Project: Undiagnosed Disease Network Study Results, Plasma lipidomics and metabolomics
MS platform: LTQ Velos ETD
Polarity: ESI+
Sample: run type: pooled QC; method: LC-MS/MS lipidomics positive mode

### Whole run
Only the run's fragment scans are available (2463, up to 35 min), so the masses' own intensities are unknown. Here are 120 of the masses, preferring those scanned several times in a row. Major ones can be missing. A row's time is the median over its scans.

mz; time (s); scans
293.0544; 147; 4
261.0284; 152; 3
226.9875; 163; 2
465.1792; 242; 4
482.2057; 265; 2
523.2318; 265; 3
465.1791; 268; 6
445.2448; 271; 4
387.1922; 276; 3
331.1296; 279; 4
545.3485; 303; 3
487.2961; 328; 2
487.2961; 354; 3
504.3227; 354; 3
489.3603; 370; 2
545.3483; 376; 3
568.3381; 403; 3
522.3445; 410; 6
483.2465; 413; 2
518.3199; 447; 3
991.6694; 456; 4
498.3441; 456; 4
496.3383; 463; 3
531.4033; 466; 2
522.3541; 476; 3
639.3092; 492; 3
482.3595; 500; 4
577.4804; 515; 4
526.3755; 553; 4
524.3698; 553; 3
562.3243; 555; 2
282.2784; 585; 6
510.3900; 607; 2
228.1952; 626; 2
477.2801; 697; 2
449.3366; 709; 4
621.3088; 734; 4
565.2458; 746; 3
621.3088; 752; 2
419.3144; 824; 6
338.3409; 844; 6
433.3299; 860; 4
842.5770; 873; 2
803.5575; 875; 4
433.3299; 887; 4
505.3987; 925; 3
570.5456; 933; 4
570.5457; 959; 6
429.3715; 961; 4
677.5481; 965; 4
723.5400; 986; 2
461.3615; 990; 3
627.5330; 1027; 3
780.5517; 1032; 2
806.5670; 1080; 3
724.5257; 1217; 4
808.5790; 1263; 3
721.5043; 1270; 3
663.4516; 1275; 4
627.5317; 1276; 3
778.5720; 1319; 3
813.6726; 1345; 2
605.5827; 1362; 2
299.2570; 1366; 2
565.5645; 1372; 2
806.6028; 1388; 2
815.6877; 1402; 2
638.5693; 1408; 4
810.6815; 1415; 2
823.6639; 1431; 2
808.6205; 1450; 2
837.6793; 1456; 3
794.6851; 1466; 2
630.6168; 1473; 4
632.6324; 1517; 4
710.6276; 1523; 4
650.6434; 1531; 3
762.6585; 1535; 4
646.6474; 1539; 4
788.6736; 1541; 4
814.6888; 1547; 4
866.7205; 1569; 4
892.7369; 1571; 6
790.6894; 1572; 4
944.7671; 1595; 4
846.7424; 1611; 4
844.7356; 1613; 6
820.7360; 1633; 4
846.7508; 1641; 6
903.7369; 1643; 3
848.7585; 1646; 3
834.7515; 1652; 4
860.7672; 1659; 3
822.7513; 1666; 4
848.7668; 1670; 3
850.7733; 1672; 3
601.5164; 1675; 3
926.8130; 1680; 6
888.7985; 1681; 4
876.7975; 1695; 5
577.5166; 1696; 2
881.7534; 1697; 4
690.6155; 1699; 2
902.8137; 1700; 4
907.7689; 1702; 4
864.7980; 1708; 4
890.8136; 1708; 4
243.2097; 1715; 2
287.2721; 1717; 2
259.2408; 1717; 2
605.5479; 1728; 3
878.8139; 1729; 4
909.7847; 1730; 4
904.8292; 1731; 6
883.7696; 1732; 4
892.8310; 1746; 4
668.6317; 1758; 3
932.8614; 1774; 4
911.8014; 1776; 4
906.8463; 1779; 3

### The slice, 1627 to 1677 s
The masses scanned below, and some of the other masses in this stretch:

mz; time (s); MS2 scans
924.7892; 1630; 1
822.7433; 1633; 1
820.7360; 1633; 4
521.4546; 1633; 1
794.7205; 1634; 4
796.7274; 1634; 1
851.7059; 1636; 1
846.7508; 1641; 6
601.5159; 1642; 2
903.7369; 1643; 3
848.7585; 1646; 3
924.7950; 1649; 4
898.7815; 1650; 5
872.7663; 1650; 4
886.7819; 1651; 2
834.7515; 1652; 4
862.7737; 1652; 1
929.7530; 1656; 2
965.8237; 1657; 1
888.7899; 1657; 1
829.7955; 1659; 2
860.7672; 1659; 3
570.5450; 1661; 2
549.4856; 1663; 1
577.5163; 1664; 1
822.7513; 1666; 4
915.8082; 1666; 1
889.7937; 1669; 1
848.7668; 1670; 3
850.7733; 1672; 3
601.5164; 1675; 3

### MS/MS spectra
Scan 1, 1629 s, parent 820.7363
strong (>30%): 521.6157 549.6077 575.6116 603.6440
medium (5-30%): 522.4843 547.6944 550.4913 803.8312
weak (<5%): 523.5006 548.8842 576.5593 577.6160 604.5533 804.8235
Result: Tentative composition C51H98NO6+. This scan alone may not settle the call.

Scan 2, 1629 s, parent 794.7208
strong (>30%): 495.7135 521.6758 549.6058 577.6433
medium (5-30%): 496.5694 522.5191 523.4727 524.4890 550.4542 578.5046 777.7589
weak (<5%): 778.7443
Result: Tentative composition C49H96NO6+.

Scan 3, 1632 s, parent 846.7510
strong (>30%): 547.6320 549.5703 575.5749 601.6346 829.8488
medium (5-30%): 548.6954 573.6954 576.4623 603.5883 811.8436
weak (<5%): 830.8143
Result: Ion formula C53H100NO6+; adduct and structure open. This scan alone may not settle the call.

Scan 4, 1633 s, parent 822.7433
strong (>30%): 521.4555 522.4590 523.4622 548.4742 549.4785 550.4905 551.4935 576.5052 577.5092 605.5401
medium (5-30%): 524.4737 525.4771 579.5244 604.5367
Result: Tentative composition C51H98NO6+. The selected precursor is its M+2 isotope peak.

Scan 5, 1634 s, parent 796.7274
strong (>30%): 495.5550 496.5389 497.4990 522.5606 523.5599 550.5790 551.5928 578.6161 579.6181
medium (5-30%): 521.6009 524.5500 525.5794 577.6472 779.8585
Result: Tentative composition C49H96NO6+. The selected precursor is its M+2 isotope peak.

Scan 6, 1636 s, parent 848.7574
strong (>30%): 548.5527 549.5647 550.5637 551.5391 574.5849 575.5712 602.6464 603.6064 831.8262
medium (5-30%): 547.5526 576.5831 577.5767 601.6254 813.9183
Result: Tentative composition C53H100NO6+. The selected precursor is its M+2 isotope peak.

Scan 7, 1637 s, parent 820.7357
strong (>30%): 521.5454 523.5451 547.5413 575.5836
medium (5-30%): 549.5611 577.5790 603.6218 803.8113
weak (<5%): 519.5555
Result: Tentative composition C51H98NO6+. This scan alone may not settle the call.

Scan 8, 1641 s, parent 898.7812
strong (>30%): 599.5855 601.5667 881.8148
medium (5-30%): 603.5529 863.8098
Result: Ion formula C57H104NO6+; adduct and structure open. This scan alone may not settle the call. Some main peaks are unassigned, so the spectrum may be mixed.

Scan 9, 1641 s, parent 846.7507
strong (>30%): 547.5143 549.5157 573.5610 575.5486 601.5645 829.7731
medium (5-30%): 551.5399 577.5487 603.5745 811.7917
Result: Ion formula C53H100NO6+; adduct and structure open. This scan alone may not settle the call.

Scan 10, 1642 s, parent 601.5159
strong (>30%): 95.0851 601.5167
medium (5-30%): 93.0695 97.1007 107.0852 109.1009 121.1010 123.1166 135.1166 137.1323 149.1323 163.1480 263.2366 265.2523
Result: C39H69O4+; most likely C39H70O5 as [M+H-H2O]+. No structure assigned.
Peak formulas, by exact mass: 601.5167 = C39H69O4+ precursor; 265.2523 = C18H33O+; 263.2366 = C18H31O+; 163.1480 = C12H19+; 149.1323 = C11H17+; 137.1323 = C10H17+; 135.1166 = C10H15+; 123.1166 = C9H15+; 121.1010 = C9H13+; 109.1009 = C8H13+; 107.0852 = C8H11+; 97.1007 = C7H13+; 95.0851 = C7H11+; 93.0695 = C7H9+

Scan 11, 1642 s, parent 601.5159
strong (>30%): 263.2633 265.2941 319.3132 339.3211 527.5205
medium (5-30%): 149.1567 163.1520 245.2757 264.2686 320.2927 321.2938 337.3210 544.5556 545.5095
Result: Tentative composition C39H69O4+. This scan alone may not settle the call.

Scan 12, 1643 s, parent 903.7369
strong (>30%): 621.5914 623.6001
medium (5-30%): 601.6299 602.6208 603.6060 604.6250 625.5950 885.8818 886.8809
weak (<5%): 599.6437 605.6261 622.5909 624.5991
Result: Ion formula C57H100NaO6+; adduct and structure open. This scan alone may not settle the call.

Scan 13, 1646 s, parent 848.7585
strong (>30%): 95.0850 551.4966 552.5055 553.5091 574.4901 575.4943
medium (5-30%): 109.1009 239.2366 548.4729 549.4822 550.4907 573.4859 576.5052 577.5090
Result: Ion formula C53H100NO6+; adduct and structure open. The selected precursor is its M+2 isotope peak.

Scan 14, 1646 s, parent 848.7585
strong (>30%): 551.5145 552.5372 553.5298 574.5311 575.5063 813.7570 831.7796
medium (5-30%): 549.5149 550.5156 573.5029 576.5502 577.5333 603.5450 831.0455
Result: Tentative composition C53H100NO6+. The selected precursor is its M+2 isotope peak.

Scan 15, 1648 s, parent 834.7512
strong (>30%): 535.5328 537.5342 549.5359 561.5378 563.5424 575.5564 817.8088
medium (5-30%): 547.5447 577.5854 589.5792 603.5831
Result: Ion formula C52H100NO6+; adduct and structure open. This scan alone may not settle the call.

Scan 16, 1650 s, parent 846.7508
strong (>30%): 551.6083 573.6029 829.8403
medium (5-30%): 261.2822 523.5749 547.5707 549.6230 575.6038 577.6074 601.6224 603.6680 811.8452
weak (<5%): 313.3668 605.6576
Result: Ion formula C53H100NO6+; adduct and structure open. This scan alone may not settle the call.

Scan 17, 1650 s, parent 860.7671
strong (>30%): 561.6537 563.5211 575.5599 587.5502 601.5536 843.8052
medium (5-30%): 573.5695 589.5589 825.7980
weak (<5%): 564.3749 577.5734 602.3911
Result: Tentative composition C54H102NO6+.

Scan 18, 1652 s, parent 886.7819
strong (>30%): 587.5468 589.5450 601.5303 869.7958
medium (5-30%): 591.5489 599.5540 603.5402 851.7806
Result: Tentative composition C56H104NO6+. This scan alone may not settle the call.

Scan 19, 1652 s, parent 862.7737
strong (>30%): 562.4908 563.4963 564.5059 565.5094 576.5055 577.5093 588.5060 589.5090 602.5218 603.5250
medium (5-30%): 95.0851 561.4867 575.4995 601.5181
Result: Tentative composition C54H102NO6+. The selected precursor is its M+2 isotope peak.

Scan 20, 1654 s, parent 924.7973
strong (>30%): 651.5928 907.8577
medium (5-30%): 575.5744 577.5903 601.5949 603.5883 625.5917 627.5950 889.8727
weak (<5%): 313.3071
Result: Tentative composition C59H106NO6+.

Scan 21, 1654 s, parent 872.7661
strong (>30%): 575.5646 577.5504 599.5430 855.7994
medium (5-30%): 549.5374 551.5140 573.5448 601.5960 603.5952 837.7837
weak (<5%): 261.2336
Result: Tentative composition C55H102NO6+. This scan alone may not settle the call.

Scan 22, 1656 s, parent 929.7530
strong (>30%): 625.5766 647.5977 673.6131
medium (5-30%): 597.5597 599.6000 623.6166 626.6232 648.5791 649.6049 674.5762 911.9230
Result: C59H102NaO6+; most likely C59H102O6 as [M+Na]+. No structure assigned. Class: Glycerolipids. This scan alone may not settle the call.
Peak formulas, by exact mass: 673.6131 = C44H81O4+; 648.5791 = C43H77NaO2+•; 647.5977 = C42H79O4+; 625.5766 = C39H77O5+; 597.5597 = C41H73O2+

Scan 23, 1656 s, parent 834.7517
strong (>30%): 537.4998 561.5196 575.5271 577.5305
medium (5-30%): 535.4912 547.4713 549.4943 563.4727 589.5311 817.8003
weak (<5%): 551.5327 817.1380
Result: Ion formula C52H100NO6+; adduct and structure open. This scan alone may not settle the call.

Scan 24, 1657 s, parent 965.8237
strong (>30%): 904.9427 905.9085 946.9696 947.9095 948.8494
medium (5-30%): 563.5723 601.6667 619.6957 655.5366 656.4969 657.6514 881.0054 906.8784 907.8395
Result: Tentative composition C61H109N2O6+. Another ion of the same compound would help confirm this.

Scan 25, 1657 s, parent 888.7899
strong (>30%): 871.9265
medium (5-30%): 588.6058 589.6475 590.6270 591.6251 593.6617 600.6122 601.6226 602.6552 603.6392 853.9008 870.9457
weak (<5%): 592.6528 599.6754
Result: Tentative composition C56H104NO6+. The selected precursor is its M+2 isotope peak.

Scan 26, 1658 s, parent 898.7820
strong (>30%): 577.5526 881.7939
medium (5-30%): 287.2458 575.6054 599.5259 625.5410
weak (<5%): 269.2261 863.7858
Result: Tentative composition C57H104NO6+.
Peak formulas, by exact mass: 599.5259 = C39H69NO3+•; 577.5526 = C38H73O3+

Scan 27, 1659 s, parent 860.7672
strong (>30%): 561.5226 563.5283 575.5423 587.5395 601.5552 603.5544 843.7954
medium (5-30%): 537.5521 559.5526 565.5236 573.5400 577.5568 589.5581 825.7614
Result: Tentative composition C54H102NO6+.

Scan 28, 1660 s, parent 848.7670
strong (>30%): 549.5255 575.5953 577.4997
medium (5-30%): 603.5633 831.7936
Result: Tentative composition C53H102NO6+.

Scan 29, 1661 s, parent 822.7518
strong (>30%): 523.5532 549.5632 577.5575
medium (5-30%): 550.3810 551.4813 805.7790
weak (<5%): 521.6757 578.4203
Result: Tentative composition C51H100NO6+. This scan alone may not settle the call.

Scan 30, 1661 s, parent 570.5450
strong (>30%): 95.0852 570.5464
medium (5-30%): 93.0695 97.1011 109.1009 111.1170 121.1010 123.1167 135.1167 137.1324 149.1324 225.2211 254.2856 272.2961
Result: Low-mass fragments fit 149.1324 C11H17+, 137.1324 C10H17+, 135.1167 C10H15+, 123.1167 C9H15+, 121.1010 C9H13+, 111.1170 C8H15+, 109.1009 C8H13+, 97.1011 C7H13+, 95.0852 C7H11+, 93.0695 C7H9+. Formula: undetermined. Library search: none.

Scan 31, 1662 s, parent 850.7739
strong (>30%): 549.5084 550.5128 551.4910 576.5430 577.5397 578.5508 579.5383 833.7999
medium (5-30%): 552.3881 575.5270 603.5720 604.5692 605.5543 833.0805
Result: Tentative composition C53H102NO6+. The selected precursor is its M+2 isotope peak.

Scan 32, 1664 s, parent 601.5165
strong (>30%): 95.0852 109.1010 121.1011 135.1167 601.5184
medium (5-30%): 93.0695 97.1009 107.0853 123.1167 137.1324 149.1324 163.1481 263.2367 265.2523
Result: Tentative composition C39H69O4+.
Peak formulas, by exact mass: 601.5184 = C39H69O4+ precursor; 265.2523 = C18H33O+; 263.2367 = C18H31O+; 163.1481 = C12H19+; 149.1324 = C11H17+; 137.1324 = C10H17+; 135.1167 = C10H15+; 123.1167 = C9H15+; 121.1011 = C9H13+; 109.1010 = C8H13+; 107.0853 = C8H11+; 97.1009 = C7H13+; 95.0852 = C7H11+; 93.0695 = C7H9+

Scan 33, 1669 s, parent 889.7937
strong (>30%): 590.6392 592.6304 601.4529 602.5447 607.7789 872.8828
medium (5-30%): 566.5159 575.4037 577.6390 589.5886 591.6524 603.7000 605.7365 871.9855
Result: Tentative composition C55H105N2O6+. Another ion of the same compound would help confirm this.

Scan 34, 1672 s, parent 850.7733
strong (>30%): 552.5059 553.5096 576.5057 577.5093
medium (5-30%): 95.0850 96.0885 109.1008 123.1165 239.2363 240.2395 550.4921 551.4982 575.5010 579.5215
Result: Ion formula C53H102NO6+; adduct and structure open. The selected precursor is its M+2 isotope peak.

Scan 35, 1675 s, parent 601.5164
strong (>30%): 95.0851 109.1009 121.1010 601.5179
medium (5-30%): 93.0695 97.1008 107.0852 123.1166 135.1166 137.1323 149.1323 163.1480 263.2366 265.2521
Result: Tentative composition C39H69O4+.
Peak formulas, by exact mass: 601.5179 = C39H69O4+ precursor; 265.2521 = C18H33O+; 263.2366 = C18H31O+; 163.1480 = C12H19+; 149.1323 = C11H17+; 137.1323 = C10H17+; 135.1166 = C10H15+; 123.1166 = C9H15+; 121.1010 = C9H13+; 109.1009 = C8H13+; 107.0852 = C8H11+; 97.1008 = C7H13+; 95.0851 = C7H11+; 93.0695 = C7H9+

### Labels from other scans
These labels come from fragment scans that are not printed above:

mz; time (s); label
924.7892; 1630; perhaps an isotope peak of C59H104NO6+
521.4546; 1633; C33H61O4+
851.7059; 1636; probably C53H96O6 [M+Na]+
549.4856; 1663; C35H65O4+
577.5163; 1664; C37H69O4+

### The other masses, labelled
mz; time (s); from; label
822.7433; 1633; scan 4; perhaps an isotope peak of C51H98NO6+
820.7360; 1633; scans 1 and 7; tentatively C51H98NO6+
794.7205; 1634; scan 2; tentatively C49H96NO6+
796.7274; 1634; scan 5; perhaps an isotope peak of C49H96NO6+
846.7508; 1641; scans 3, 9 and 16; probably C53H100NO6+
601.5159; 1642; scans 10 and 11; probably C39H70O5 [M+H-H2O]+
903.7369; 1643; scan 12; probably C57H100NaO6+
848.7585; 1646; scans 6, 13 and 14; perhaps an isotope peak of C53H100NO6+
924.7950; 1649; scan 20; tentatively C59H106NO6+
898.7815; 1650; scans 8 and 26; probably C57H104NO6+ (the spectrum may be mixed)
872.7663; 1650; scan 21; tentatively C55H102NO6+
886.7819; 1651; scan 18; tentatively C56H104NO6+
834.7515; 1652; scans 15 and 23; probably C52H100NO6+
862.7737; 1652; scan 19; perhaps an isotope peak of C54H102NO6+
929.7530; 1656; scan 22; probably C59H102O6 [M+Na]+
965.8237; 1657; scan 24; tentatively C61H109N2O6+
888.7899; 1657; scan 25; perhaps an isotope peak of C56H104NO6+
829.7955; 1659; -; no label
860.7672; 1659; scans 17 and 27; tentatively C54H102NO6+
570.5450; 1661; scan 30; no label
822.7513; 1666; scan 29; tentatively C51H100NO6+
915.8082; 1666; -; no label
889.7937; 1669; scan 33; tentatively C55H105N2O6+
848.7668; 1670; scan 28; tentatively C53H102NO6+
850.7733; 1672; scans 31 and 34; perhaps an isotope peak of C53H102NO6+
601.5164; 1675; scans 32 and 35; tentatively C39H69O4+